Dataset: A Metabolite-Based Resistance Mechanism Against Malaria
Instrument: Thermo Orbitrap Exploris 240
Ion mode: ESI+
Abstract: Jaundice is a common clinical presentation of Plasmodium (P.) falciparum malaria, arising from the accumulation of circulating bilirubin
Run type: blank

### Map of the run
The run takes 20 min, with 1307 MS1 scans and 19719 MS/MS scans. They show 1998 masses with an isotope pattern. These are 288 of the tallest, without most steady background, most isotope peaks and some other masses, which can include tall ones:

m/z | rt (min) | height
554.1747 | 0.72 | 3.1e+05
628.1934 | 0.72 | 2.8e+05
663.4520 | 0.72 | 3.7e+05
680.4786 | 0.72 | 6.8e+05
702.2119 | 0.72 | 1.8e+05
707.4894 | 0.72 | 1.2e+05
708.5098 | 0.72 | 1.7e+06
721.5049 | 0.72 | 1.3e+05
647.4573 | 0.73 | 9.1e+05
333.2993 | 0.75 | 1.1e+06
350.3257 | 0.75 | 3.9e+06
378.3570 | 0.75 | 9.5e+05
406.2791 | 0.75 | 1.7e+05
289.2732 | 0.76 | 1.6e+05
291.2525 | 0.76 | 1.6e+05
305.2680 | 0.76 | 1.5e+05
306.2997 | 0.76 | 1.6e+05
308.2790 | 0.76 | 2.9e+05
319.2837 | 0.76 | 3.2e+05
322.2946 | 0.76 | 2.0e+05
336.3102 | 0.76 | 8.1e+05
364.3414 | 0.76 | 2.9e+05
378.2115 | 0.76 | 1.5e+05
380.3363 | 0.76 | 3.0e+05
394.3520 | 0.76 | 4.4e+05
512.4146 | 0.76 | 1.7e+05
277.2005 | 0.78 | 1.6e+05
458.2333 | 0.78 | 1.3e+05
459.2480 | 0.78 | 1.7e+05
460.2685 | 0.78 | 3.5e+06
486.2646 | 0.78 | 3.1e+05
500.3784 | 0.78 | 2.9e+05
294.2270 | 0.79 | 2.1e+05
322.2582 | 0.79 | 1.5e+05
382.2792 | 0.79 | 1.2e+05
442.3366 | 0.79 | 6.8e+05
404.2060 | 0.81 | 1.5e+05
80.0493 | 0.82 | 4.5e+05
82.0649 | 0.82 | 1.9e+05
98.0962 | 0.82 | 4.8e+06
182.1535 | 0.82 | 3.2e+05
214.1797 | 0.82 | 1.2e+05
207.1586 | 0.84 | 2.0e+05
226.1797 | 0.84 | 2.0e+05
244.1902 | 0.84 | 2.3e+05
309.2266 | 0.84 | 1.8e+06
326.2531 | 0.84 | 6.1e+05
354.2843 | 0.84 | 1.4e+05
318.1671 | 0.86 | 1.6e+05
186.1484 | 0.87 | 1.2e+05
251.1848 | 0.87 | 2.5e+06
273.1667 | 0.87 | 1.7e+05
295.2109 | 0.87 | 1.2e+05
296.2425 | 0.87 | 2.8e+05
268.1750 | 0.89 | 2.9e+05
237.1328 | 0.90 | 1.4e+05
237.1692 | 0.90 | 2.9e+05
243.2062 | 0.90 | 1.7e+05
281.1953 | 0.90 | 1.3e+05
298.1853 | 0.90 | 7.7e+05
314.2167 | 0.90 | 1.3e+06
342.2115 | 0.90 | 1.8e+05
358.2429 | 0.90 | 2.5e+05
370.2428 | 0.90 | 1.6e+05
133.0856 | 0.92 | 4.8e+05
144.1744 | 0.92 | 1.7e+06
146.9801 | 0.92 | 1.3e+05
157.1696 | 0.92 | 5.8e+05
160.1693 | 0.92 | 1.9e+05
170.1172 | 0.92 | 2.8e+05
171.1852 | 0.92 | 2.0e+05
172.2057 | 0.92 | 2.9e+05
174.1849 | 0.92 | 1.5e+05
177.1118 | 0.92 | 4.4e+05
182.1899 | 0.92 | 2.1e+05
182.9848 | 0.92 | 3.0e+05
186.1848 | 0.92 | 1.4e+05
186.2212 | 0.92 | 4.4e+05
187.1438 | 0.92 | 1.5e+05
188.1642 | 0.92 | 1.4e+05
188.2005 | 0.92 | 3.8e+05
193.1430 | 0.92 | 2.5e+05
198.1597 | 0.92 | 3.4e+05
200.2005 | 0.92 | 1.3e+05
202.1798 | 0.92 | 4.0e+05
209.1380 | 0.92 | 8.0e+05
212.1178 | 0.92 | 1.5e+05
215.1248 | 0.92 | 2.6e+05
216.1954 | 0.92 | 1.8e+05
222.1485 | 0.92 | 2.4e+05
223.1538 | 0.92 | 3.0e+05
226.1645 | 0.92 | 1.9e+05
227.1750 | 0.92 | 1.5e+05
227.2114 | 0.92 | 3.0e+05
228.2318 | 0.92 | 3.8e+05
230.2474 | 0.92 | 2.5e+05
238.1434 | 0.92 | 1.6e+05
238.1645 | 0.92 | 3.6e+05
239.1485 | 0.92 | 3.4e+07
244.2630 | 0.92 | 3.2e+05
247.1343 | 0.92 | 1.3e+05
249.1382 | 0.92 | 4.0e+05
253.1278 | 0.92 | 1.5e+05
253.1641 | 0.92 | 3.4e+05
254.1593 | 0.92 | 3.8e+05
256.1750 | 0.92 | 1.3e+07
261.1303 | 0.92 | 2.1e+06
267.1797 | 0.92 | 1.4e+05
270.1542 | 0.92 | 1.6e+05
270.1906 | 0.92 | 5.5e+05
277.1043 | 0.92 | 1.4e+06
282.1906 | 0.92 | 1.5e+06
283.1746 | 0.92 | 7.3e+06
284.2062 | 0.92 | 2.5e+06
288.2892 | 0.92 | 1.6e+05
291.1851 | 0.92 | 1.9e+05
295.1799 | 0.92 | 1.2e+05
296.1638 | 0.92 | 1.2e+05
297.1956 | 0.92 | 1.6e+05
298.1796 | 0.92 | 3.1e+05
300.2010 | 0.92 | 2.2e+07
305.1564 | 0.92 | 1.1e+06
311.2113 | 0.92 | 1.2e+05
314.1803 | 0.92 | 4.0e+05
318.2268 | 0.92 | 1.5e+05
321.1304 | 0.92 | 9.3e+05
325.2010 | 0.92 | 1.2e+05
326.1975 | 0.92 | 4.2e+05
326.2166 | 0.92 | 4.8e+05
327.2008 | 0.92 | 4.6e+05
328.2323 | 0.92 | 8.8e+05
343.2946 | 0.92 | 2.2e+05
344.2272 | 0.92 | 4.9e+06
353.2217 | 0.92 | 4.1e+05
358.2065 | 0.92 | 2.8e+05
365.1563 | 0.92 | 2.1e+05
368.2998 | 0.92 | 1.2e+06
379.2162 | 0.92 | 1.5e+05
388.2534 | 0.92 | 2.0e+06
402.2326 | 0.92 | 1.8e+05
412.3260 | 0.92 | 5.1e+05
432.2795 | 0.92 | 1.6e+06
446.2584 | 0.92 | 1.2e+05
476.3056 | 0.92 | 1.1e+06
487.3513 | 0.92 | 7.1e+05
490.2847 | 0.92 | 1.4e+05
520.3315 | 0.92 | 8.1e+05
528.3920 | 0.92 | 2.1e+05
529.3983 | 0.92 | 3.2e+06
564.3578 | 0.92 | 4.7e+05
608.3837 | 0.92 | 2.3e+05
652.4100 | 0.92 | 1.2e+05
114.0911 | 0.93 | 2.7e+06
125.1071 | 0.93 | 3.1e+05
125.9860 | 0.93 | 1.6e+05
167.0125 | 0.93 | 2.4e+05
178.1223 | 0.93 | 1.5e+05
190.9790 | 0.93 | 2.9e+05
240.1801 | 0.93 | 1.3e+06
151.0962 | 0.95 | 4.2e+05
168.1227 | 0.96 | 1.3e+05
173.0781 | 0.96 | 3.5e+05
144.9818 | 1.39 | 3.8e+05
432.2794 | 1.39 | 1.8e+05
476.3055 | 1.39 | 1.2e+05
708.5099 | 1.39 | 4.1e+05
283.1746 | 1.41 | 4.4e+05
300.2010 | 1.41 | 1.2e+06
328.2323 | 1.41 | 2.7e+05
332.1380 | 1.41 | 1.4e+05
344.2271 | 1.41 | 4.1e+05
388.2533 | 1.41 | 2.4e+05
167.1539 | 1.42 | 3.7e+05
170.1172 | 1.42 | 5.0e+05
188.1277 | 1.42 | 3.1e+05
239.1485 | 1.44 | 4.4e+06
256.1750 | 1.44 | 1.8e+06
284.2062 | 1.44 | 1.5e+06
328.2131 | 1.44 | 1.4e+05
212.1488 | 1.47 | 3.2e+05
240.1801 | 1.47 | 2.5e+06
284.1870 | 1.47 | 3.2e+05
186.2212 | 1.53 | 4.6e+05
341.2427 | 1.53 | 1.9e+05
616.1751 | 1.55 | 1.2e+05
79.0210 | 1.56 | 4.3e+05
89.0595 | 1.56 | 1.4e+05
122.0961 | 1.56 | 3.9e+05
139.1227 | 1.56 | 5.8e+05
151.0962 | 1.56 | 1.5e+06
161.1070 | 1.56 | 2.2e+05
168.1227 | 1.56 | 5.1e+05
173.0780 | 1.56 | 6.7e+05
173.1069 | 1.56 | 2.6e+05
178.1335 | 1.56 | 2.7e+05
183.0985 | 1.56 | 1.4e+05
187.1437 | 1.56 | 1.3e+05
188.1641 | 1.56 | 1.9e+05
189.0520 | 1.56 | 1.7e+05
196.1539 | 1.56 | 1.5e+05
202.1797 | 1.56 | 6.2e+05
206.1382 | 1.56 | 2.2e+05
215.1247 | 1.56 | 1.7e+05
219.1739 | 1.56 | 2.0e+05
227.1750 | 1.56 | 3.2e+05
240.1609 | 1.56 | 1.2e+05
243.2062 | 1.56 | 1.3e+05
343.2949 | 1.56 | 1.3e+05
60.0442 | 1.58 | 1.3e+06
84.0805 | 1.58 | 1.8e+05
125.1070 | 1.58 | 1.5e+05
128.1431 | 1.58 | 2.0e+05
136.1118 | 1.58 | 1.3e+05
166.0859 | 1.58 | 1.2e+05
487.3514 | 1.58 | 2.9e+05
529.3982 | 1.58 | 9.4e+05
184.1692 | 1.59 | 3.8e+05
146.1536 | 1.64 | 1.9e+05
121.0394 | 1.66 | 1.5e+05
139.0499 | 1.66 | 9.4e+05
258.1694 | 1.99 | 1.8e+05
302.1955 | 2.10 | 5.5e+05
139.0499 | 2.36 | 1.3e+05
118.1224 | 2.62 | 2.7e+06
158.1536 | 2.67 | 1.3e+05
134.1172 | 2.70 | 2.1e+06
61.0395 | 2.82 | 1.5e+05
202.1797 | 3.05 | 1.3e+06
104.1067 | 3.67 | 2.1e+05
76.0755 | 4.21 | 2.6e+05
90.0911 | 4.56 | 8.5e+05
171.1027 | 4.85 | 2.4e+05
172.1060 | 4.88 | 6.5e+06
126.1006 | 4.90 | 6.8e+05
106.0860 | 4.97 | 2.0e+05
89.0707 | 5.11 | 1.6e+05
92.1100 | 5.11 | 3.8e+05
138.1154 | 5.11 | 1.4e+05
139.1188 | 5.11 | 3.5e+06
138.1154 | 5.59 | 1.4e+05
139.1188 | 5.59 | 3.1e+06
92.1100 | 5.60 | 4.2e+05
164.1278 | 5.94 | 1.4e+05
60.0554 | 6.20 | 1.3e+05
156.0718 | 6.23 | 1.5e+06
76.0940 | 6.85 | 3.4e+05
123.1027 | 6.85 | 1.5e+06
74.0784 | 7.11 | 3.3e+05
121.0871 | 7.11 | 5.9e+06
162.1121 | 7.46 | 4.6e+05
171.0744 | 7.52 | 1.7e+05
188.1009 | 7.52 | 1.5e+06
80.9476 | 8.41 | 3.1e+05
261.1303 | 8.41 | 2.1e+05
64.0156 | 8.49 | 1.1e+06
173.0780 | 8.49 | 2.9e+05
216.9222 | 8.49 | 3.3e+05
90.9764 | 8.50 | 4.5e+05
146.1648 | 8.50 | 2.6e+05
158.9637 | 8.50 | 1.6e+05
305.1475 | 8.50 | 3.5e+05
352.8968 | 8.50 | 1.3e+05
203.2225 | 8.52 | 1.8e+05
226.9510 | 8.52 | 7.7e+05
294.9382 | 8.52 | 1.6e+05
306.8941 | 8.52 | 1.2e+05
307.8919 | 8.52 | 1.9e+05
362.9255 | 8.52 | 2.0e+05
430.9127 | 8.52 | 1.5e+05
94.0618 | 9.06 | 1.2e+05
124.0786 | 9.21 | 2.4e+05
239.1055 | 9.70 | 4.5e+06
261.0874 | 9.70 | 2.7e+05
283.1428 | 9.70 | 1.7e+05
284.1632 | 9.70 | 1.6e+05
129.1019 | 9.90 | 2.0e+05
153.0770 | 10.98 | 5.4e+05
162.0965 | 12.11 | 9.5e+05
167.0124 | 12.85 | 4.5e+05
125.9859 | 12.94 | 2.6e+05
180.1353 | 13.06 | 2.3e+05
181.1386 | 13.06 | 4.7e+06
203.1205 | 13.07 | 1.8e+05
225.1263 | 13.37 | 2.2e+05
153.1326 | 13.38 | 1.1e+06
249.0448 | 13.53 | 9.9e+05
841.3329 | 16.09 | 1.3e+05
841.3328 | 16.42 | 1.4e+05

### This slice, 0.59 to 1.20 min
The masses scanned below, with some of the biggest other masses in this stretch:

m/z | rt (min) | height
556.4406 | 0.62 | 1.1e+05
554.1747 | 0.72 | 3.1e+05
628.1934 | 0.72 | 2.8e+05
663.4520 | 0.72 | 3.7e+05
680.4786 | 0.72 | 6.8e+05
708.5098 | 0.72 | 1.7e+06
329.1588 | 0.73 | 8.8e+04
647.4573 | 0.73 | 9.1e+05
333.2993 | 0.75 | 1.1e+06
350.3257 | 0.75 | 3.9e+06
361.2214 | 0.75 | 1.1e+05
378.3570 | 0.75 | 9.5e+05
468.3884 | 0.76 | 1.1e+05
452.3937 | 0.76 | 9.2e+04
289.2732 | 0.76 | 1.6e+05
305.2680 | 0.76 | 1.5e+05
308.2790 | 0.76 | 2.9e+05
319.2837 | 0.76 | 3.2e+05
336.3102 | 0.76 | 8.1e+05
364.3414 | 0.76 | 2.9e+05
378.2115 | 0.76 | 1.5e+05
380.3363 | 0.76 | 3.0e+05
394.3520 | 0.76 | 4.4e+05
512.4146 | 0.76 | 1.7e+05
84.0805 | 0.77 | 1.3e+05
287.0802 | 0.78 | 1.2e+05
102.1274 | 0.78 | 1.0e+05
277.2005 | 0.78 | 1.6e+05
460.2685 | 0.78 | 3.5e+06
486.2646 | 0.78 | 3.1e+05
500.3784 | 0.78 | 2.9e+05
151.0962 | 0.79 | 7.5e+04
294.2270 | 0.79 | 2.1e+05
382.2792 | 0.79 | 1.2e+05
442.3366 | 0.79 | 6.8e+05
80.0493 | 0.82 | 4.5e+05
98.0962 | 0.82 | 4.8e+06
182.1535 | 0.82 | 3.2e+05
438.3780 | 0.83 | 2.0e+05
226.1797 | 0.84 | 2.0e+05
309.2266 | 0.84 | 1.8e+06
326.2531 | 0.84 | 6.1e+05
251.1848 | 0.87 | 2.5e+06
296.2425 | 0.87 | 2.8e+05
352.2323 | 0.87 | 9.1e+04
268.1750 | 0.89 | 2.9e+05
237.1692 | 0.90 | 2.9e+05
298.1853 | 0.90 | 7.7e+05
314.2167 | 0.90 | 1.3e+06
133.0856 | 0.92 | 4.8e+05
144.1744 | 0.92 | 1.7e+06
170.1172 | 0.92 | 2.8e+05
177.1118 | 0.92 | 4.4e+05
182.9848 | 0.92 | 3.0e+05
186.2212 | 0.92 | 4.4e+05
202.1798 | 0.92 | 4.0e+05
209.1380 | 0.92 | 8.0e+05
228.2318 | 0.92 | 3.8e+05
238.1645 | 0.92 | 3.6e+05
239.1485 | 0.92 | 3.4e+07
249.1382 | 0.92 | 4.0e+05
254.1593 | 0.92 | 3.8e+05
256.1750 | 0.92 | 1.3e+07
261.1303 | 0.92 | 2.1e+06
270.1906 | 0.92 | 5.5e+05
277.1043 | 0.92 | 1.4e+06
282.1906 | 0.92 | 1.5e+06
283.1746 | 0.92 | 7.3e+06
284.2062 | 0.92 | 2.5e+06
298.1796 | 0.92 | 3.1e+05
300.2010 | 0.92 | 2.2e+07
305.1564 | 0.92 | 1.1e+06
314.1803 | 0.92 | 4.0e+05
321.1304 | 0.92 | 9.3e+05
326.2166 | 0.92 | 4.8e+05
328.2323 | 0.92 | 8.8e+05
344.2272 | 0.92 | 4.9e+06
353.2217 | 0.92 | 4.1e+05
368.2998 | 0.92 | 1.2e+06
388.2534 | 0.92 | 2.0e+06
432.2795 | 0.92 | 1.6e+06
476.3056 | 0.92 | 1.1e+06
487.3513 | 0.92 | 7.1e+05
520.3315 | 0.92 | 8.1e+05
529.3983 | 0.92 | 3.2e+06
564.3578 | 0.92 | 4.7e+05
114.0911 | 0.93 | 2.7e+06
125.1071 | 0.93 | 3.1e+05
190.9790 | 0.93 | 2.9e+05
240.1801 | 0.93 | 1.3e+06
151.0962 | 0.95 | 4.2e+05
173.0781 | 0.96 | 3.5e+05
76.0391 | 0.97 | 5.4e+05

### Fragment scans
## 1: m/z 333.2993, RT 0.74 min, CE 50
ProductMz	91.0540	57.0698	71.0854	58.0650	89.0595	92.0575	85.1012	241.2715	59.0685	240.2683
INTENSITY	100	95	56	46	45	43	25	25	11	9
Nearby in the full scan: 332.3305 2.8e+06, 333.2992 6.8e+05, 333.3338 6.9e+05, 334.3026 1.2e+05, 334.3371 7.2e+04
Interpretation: Assigned ions: 91.0540 C7H7+, 85.1012 C6H13+, 71.0854 C5H11+, 57.0698 C4H9+. [M+H]+ of C19H40O4; a weak lead is 2-[2-(2-tridecoxyethoxy)ethoxy]ethanol, CCCCCCCCCCCCCOCCOCCOCCO or something close to it. (p = 0.55) Class: Organooxygen compounds. The spectrum may be mixed.

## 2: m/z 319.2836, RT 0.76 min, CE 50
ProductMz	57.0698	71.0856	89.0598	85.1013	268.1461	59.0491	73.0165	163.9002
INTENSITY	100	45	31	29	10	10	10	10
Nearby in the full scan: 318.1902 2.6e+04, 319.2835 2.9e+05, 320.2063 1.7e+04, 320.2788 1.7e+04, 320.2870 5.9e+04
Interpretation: Fragment formulas: 85.1013 C6H13+, 71.0856 C5H11+, 59.0491 C3H7O+, 57.0698 C4H9+. [M+H]+ of C18H38O4; probably Triethylene Glycol Monododecyl Ether, CCCCCCCCCCCCOCCOCCOCCO or a near isomer. (p = 0.72) Class: Organooxygen compounds.

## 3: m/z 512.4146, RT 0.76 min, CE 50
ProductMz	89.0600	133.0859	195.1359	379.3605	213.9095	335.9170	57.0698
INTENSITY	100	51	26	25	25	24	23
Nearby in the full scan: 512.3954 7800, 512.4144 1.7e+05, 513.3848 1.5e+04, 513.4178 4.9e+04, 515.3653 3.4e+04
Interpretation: Assigned ions: 133.0859 C6H13O3+, 89.0600 C4H9O2+. [M+NH4]+ of C26H54O8; a weak lead is Dodecylheptaglycol, CCCCCCCCCCCCOCCOCCOCCOCCOCCOCCOCCO or something close to it. (p = 0.68) Class: Organooxygen compounds.

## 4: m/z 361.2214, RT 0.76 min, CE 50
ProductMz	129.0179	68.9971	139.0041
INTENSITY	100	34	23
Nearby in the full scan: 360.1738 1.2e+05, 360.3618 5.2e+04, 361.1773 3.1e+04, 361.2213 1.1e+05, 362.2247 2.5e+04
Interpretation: Peaks explained: 129.0179 C5H5O4+, 68.9971 C3HO2+. Likely Tributyl citrate, CCCCOC(=O)CC(O)(CC(=O)OCCCC)C(=O)OCCCC (C18H32O7, [M+H]+). (p = 0.75).
Candidates for C18H32O7 [M+H]+, with the chance of each:
0.75 Tributyl citrate, CCCCOC(=O)CC(O)(CC(=O)OCCCC)C(=O)OCCCC
0.08 dibutyl 2-(1-butylperoxyethenyl)-2-hydroxybutanedioate, C=C(OOCCCC)C(O)(CC(=O)OCCCC)C(=O)OCCCC
0.04 tris(2-methylpropyl) 2-hydroxypropane-1,2,3-tricarboxylate, CC(C)COC(=O)CC(O)(CC(=O)OCC(C)C)C(=O)OCC(C)C
0.13 something else

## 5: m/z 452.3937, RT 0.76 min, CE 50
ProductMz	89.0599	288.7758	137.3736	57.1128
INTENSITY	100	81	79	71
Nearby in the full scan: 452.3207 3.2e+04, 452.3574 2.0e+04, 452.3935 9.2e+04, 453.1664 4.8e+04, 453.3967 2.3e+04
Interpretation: The ion is C24H54NO6+. A better scan would help confirm this. Some main peaks are unassigned, so the spectrum may be mixed.

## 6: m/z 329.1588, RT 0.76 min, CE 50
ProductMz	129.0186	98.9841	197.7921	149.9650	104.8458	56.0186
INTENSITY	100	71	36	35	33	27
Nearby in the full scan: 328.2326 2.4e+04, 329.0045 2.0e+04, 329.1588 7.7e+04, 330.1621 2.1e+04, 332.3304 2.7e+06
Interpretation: The ion is C16H25O7+. A better scan would help confirm this. Some main peaks are unassigned, so the spectrum may be mixed.

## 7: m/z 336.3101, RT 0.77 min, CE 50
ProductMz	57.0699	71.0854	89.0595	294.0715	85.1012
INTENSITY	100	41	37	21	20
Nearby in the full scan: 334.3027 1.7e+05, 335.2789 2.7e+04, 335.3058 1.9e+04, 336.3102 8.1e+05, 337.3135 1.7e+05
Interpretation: Assigned product ions: 85.1012 C6H13+, 71.0854 C5H11+, 57.0699 C4H9+. [M+NH4]+ of C18H38O4; a weak lead is Triethylene Glycol Monododecyl Ether, CCCCCCCCCCCCOCCOCCOCCO or something close to it. (p = 0.65) Class: Organooxygen compounds.

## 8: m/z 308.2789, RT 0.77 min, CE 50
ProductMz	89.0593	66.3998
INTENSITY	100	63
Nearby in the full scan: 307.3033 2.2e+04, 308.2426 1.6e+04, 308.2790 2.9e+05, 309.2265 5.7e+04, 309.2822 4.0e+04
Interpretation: [M+NH4]+ of C16H34O4; a weak lead is 2-[2-(2-decoxyethoxy)ethoxy]ethanol, CCCCCCCCCCOCCOCCOCCO or something close to it. (p = 0.60) Class: Organooxygen compounds. This ion alone may not settle the call.

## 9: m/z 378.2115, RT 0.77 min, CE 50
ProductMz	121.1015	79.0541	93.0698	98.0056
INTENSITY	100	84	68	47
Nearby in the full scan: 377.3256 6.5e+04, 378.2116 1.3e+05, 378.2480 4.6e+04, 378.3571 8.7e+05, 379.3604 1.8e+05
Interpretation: Likely formula C17H28O8 ([M+NH4]+, ion C17H32NO8+). A better scan would help confirm this. (p = 0.89) The spectrum may be mixed.

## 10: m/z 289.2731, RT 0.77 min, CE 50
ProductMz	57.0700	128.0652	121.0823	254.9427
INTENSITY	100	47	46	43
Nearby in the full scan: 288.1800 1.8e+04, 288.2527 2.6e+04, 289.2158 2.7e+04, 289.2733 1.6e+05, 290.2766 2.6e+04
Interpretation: Tentative composition C17H37O3+. Some main peaks are unassigned, so the spectrum may be mixed.

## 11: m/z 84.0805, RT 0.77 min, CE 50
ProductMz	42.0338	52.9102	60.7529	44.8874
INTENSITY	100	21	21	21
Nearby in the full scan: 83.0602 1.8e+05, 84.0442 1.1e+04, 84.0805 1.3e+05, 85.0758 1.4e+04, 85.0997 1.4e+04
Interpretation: Precursor loses C3H6 to 42.0338. Likely formula C5H9N ([M+H]+, ion C5H10N+). A better scan would help confirm this. (p = 0.78).
Candidates for C5H9N [M+H]+, with the chance of each:
0.13 Pentanenitrile, CCCCC#N
0.03 Isovaleronitrile, CC(C)CC#N
0.84 something else

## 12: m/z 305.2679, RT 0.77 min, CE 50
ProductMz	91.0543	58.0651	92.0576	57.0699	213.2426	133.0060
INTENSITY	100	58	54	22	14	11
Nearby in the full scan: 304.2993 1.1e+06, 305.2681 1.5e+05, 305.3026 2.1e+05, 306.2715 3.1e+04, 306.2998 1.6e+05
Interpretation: No confident formula. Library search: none. The spectrum may be mixed.

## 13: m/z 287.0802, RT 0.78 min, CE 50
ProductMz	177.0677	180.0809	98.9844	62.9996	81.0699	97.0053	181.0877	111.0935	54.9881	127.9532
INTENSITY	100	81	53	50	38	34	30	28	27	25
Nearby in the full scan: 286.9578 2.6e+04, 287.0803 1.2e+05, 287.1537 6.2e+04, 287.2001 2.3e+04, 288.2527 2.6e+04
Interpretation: Tentative composition C9H21O6P2+. A better scan would help confirm this. The spectrum may be mixed.

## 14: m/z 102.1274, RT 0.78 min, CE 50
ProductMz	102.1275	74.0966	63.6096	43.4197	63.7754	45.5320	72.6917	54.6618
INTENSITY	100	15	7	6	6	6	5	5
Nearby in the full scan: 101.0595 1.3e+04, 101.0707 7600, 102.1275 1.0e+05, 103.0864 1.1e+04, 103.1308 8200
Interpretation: Precursor loses C2H4 to 74.0966. The ion is C6H16N+. A better scan would help confirm this.

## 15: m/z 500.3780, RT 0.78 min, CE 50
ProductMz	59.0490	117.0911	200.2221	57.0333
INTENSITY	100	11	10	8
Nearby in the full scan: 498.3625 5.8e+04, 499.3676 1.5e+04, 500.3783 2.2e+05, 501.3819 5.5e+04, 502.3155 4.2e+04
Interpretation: Peaks explained: 117.0911 C6H13O2+, 59.0490 C3H7O+, 57.0333 C3H5O+. Likely PPG (8), CC(O)COC(C)COC(C)COC(C)COC(C)COC(C)COC(C)COC(C)CO (C24H50O9, [M+NH4]+). (p = 0.79). Class: Organooxygen compounds.
Candidates for C24H50O9 [M+NH4]+, with the chance of each:
0.79 PPG (8), CC(O)COC(C)COC(C)COC(C)COC(C)COC(C)COC(C)COC(C)CO
0.21 something else

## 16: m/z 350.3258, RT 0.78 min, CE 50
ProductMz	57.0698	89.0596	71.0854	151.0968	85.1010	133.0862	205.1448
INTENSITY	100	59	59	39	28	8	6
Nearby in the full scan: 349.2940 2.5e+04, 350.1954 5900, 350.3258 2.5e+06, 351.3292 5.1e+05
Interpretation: Comes out with scan 1, and together they fit one molecule, C19H40O4, as [M+H]+ there and [M+NH4]+ here. Assigned ions: 71.0854 C5H11+, 57.0698 C4H9+. [M+NH4]+ of C19H40O4; a weak lead is 2-[2-(2-tridecoxyethoxy)ethoxy]ethanol, CCCCCCCCCCCCCOCCOCCOCCO or something close to it. (p = 0.57) Class: Organooxygen compounds.

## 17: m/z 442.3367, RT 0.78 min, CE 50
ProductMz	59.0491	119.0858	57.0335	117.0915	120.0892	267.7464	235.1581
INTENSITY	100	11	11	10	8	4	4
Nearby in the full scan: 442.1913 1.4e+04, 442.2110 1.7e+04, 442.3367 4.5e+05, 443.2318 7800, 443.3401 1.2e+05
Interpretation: Fragments: 119.0858 C9H11+, 117.0915 C6H13O2+, 59.0491 C3H7O+, 57.0335 C3H5O+. [M+NH4]+ of C21H44O8; best candidate, uncertain: PPG (7), CC(O)COC(C)COC(C)COC(C)COC(C)COC(C)COC(C)CO. (p = 0.63). Class: Organooxygen compounds.
Candidates for C21H44O8 [M+NH4]+, with the chance of each:
0.63 PPG (7), CC(O)COC(C)COC(C)COC(C)COC(C)COC(C)COC(C)CO
0.37 something else

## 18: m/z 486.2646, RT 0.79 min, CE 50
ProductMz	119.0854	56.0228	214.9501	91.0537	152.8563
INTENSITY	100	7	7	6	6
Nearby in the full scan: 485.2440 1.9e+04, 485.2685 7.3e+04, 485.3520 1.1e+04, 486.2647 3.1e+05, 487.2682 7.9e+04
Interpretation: No confident formula. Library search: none.

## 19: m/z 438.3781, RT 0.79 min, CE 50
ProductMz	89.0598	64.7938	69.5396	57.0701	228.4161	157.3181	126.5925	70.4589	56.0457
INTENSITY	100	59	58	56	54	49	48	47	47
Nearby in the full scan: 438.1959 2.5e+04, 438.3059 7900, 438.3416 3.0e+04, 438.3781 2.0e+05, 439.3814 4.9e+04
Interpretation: The ion is C23H52NO6+. A better scan would help confirm this. Some main peaks are unassigned, so the spectrum may be mixed.

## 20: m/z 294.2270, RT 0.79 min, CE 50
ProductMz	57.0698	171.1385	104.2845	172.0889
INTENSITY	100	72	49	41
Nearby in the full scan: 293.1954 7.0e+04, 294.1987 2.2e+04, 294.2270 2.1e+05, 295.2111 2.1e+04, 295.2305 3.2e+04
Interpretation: The ion is C14H32NO5+. Some main peaks are unassigned, so the spectrum may be mixed.

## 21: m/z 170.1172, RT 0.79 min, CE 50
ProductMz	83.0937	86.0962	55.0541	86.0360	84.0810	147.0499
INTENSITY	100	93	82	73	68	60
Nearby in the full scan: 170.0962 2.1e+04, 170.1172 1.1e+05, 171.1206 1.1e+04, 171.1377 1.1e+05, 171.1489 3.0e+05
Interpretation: Assigned ions: 86.0962 C5H12N+, 84.0810 C5H10N+, 55.0541 C4H7+. Tentative composition C9H16NO2+. (p = 0.89)

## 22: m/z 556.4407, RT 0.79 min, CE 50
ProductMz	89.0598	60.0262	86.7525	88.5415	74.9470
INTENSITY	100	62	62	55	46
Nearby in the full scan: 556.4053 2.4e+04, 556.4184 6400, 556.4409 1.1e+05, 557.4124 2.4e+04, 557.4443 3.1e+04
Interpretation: The ion is C28H62NO9+. A better scan would help confirm this. Some main peaks are unassigned, so the spectrum may be mixed.

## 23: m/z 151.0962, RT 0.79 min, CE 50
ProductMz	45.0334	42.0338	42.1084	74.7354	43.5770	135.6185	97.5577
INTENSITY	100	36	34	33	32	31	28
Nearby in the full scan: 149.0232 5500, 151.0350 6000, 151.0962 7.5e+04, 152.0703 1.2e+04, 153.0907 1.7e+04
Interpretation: [M+H]+ of C6H14O4; best candidate, uncertain: Triethylene glycol, OCCOCCOCCO. Some main peaks are unassigned, so the spectrum may be mixed.

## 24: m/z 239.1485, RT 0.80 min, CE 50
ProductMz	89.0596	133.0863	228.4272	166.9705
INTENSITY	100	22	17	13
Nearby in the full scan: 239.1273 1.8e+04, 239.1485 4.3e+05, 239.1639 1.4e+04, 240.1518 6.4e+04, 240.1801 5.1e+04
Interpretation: Fragment formulas: 133.0863 C6H13O3+, 89.0596 C4H9O2+. The ion is C10H23O6+. (p = 0.95).
Candidates for C10H22O6 [M+H]+, with the chance of each:
0.36 pentaethylene glycol, OCCOCCOCCOCCOCCO
0.64 something else

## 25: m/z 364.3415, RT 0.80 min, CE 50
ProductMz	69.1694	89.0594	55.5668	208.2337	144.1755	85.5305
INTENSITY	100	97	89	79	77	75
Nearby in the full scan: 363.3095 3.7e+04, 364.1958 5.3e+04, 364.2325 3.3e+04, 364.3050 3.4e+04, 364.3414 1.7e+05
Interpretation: Tentative composition C20H46NO4+. A better scan would help confirm this. Some main peaks are unassigned, so the spectrum may be mixed.

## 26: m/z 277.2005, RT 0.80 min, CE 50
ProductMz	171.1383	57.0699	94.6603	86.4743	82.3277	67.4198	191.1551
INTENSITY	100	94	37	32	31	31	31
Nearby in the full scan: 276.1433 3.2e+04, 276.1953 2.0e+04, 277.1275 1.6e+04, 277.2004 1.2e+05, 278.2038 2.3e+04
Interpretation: Fragment formulas: 171.1383 C10H19O2+, 57.0699 C4H9+. The ion is C14H29O5+. (p = 0.96).
Candidates for C14H28O5 [M+H]+, with the chance of each:
0.26 2-[2-(2-hydroxyethoxy)ethoxy]ethyl 2-ethylhexanoate, CCCCC(CC)C(=O)OCCOCCOCCO
0.10 2-[2-(2-hydroxyethoxy)ethoxy]ethyl octanoate, CCCCCCCC(=O)OCCOCCOCCO
0.08 2-[2-(2-hydroxyethoxy)ethoxy]ethyl 6-methylheptanoate, CC(C)CCCCC(=O)OCCOCCOCCO
0.56 something else

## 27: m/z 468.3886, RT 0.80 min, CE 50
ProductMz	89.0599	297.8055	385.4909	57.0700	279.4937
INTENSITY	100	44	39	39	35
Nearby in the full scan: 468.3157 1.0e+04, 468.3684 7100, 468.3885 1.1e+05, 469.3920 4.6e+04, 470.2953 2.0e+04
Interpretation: Tentative composition C24H54NO7+. (p = 0.62).
Candidates for C24H50O7 [M+NH4]+, with the chance of each:
0.24 Hexaethylene glycol monododecyl ether, CCCCCCCCCCCCOCCOCCOCCOCCOCCOCCO
0.04 CCCCCCC(COCCOCCO)OC(CCCCCC)COCCOCCO
0.03 CCCCCCCC(CCCC)OCCOCCOCCOCCOCCOCCO
0.69 something else

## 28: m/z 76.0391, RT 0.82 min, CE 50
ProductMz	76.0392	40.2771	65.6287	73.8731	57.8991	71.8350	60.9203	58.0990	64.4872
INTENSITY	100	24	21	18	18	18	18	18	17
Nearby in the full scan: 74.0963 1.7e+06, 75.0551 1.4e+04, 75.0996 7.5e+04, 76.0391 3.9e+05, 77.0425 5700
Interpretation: Tentative composition C2H6NO2+. A better scan would help confirm this. Some main peaks are unassigned, so the spectrum may be mixed.

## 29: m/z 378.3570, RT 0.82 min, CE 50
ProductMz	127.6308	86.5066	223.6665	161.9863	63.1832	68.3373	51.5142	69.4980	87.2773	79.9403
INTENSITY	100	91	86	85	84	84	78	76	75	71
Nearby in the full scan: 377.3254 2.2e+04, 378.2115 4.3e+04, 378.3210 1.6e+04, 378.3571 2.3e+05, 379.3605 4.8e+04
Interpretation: The ion is C21H48NO4+. A better scan would help confirm this. Some main peaks are unassigned, so the spectrum may be mixed.

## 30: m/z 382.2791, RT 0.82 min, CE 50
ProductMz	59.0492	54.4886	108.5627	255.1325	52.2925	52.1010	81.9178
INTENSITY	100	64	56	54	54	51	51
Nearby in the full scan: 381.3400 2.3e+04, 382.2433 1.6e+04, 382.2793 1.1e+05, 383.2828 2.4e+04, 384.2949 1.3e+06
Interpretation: Tentative composition C18H40NO7+. A better scan would help confirm this. Some main peaks are unassigned, so the spectrum may be mixed.

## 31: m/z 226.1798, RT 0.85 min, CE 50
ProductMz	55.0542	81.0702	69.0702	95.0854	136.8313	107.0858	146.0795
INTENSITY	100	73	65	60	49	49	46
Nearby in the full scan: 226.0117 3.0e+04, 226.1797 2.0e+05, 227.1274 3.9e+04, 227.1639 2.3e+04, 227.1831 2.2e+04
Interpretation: Assigned product ions: 95.0854 C7H11+, 81.0702 C6H9+, 69.0702 C5H9+, 55.0542 C4H7+. The ion is C13H24NO2+. (p = 0.94)

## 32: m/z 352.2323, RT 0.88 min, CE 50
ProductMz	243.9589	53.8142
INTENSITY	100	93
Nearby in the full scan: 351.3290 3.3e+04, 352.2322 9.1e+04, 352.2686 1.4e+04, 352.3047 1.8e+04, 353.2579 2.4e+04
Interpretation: The ion is C16H34NO7+. This ion alone may not settle the call. Some main peaks are unassigned, so the spectrum may be mixed.

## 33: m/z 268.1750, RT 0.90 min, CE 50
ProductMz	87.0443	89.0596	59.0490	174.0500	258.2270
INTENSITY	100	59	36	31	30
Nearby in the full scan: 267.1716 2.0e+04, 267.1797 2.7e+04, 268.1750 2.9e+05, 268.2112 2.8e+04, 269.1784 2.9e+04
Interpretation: Assigned product ions: 89.0596 C4H9O2+, 87.0443 C4H7O2+. The ion is C11H26NO6+. (p = 0.90).
Candidates for C11H22O6 [M+NH4]+, with the chance of each:
0.09 2,3,4,5,6-pentamethoxyhexanal, COCC(OC)C(OC)C(OC)C(C=O)OC
0.03 1,4,7,10,13-pentaoxacyclohexadecan-15-ol, OC1COCCOCCOCCOCCOC1
0.88 something else

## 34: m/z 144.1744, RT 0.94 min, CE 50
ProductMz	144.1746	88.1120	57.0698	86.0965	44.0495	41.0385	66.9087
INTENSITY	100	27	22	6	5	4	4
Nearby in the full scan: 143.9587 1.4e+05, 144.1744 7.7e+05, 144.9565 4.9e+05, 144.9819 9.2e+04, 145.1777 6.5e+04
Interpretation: Fragments: 88.1120 C5H14N+, 86.0965 C5H12N+, 57.0698 C4H9+. The ion is C9H22N+. (p = 0.99) Class: Organonitrogen compounds.

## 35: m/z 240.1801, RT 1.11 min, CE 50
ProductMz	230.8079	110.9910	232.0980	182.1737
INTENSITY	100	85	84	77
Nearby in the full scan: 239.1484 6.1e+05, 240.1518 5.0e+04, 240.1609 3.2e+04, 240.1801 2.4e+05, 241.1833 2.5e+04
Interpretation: Tentative composition C10H26NO5+. A better scan would help confirm this. Some main peaks are unassigned, so the spectrum may be mixed.

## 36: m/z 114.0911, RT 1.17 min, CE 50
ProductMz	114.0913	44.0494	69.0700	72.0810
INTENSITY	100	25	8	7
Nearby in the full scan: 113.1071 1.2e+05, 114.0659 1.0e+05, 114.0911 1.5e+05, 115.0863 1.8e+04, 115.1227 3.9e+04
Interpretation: Precursor loses C2H2O to 72.0810, CH3NO to 69.0700. Peaks explained: 72.0810 C4H10N+, 69.0700 C5H9+, 44.0494 C2H6N+. Likely formula C6H11NO ([M+H]+, ion C6H12NO+). (p = 0.70).
Candidates, with the chance of each:
0.09 Isoleucine, CCC(C)C(N)C(=O)O as [M+H-H2O]+
0.04 Norleucine, CCCCC(N)C(=O)O as [M+H-H2O]+
0.04 Caprolactam, OC1=NCCCCC1 as [M+H]+
0.83 something else

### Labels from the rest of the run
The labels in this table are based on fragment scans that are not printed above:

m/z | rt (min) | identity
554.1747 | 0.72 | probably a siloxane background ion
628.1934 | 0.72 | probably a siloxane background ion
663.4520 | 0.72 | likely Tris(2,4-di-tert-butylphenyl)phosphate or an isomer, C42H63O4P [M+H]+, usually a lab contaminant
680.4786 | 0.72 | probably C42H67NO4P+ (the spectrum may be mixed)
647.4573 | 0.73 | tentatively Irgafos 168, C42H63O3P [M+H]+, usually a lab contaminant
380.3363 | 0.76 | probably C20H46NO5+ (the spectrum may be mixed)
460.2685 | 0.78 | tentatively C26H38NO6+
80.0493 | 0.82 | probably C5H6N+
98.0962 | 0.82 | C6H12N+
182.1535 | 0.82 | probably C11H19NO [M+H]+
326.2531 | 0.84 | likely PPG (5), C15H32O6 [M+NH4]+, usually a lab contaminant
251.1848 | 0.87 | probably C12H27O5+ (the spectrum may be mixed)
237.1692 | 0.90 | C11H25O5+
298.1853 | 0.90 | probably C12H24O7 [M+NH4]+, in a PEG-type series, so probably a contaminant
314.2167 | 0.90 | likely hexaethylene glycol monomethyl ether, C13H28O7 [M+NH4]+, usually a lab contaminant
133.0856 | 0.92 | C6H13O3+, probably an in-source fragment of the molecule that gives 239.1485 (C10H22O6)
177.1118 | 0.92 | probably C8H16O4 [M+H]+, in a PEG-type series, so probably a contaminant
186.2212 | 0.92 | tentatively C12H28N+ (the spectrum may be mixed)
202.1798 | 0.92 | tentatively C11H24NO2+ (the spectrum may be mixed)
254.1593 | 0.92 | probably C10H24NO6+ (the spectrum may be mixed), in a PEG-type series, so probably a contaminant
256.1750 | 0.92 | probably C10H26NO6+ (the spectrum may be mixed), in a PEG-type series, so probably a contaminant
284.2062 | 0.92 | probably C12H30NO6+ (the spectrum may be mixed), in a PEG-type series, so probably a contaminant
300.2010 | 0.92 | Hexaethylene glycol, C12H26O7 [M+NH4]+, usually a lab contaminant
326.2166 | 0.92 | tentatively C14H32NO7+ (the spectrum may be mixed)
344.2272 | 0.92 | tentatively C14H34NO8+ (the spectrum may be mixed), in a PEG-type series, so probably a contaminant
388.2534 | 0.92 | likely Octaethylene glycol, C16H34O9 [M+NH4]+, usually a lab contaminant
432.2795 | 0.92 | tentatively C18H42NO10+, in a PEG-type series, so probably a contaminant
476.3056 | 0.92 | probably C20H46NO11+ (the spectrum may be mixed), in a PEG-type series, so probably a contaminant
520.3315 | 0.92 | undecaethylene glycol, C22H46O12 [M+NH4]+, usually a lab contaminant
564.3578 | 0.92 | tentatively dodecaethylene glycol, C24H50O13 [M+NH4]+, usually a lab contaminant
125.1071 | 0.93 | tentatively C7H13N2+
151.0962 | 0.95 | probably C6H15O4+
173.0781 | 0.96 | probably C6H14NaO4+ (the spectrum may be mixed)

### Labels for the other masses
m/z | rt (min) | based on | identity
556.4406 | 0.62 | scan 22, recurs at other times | probably C28H62NO9+ (the spectrum may be mixed) (perhaps background, or a peak's tail)
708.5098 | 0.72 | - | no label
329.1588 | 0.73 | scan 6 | probably C16H25O7+ (the spectrum may be mixed)
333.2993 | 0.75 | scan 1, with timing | probably [M+H]+ of the molecule that gives 350.3257 (tentatively 2-[2-(2-tridecoxyethoxy)ethoxy]ethanol or an isomer), usually a lab contaminant
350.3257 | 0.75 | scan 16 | tentatively 2-[2-(2-tridecoxyethoxy)ethoxy]ethanol or an isomer, C19H40O4 [M+NH4]+, usually a lab contaminant
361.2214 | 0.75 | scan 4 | likely Tributyl citrate, C18H32O7 [M+H]+, usually a lab contaminant
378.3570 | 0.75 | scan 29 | probably C21H48NO4+ (the spectrum may be mixed)
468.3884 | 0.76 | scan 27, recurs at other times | tentatively C24H54NO7+ (perhaps background, or a peak's tail)
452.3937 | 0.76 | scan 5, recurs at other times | probably C24H54NO6+ (the spectrum may be mixed) (perhaps background, or a peak's tail)
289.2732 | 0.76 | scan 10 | tentatively C17H37O3+ (the spectrum may be mixed)
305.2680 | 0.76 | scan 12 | no label
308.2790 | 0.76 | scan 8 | tentatively 2-[2-(2-decoxyethoxy)ethoxy]ethanol or an isomer, C16H34O4 [M+NH4]+, usually a lab contaminant
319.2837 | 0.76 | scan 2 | likely Triethylene Glycol Monododecyl Ether or an isomer, C18H38O4 [M+H]+, usually a lab contaminant
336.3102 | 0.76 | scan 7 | tentatively Triethylene Glycol Monododecyl Ether or an isomer, C18H38O4 [M+NH4]+, usually a lab contaminant
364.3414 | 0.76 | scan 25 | tentatively C20H46NO4+ (the spectrum may be mixed)
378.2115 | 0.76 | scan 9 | probably C17H28O8 [M+NH4]+ (the spectrum may be mixed)
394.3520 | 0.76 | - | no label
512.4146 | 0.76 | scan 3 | tentatively Dodecylheptaglycol or an isomer, C26H54O8 [M+NH4]+, usually a lab contaminant
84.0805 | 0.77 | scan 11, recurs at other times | probably C5H9N [M+H]+ (perhaps background, or a peak's tail)
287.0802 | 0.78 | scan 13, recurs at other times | tentatively C9H21O6P2+ (the spectrum may be mixed) (perhaps background, or a peak's tail)
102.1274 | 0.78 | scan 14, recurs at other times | probably C6H16N+ (perhaps background, or a peak's tail)
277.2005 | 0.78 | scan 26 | C14H29O5+
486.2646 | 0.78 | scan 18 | no label
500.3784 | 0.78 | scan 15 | likely PPG (8), C24H50O9 [M+NH4]+, usually a lab contaminant
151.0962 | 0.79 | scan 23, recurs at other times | tentatively Triethylene glycol, C6H14O4 [M+H]+ (the spectrum may be mixed), usually a lab contaminant (perhaps background, or a peak's tail)
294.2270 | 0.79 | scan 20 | probably C14H32NO5+ (the spectrum may be mixed)
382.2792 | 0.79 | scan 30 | tentatively C18H40NO7+ (the spectrum may be mixed)
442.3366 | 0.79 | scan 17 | tentatively PPG (7), C21H44O8 [M+NH4]+, usually a lab contaminant
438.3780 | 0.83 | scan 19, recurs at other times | probably C23H52NO6+ (the spectrum may be mixed) (perhaps background, or a peak's tail)
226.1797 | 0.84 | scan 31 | C13H24NO2+
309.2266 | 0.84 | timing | probably [M+H]+ of the molecule that gives 326.2531 (likely PPG (5)), usually a lab contaminant
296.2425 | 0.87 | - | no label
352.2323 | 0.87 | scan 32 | probably C16H34NO7+ (the spectrum may be mixed)
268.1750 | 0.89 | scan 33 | C11H26NO6+
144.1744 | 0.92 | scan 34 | C9H22N+
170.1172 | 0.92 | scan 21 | tentatively C9H16NO2+
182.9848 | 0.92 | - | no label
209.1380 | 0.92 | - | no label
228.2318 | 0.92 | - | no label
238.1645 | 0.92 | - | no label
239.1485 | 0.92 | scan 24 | C10H23O6+, which with 261.1303, 277.1043 and 133.0856 fits [M+H]+ of C10H22O6
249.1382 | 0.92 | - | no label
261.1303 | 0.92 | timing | probably [M+Na]+ of the molecule that gives 239.1485 (C10H22O6)
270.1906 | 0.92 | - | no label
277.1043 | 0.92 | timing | probably [M+K]+ of the molecule that gives 239.1485 (C10H22O6)
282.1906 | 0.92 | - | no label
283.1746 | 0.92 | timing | probably [M+H]+ of the molecule that gives 300.2010 (Hexaethylene glycol), usually a lab contaminant
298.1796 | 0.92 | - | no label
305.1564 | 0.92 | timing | probably [M+Na]+ of the molecule that gives 300.2010 (Hexaethylene glycol), usually a lab contaminant
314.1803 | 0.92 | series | probably an ethoxylated polymer, in a series 44.026 Da apart in neutral mass
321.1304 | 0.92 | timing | probably [M+K]+ of the molecule that gives 300.2010 (Hexaethylene glycol), usually a lab contaminant
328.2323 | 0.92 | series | probably an ethoxylated polymer, in a series 44.026 Da apart in neutral mass
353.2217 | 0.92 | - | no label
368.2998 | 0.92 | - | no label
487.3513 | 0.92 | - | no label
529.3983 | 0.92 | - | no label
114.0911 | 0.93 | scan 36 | probably C6H11NO [M+H]+
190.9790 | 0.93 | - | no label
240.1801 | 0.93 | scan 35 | tentatively C10H26NO5+ (the spectrum may be mixed), in a PEG-type series, so probably a contaminant
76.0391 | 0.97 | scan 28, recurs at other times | tentatively C2H6NO2+ (the spectrum may be mixed) (perhaps background, or a peak's tail)

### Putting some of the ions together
- At 0.75 min, 2 masses probably come from one molecule, tentatively 2-[2-(2-tridecoxyethoxy)ethoxy]ethanol or an isomer (C19H40O4), usually a lab contaminant: 350.3257 [M+NH4]+ and 333.2993 [M+H]+.
- At 0.84 min, 2 masses probably come from one molecule, likely PPG (5) (C15H32O6), usually a lab contaminant: 326.2531 [M+NH4]+ and 309.2266 [M+H]+.
- At 0.92 min, 4 masses probably come from one molecule, Hexaethylene glycol (C12H26O7), usually a lab contaminant: 300.2010 [M+NH4]+, 283.1746 [M+H]+, 305.1564 [M+Na]+ and 321.1304 [M+K]+.
- At 0.92 min, 4 masses probably come from one molecule, C10H22O6: 239.1485 [M+H]+, 261.1303 [M+Na]+, 277.1043 [M+K]+ and 133.0856 fragment.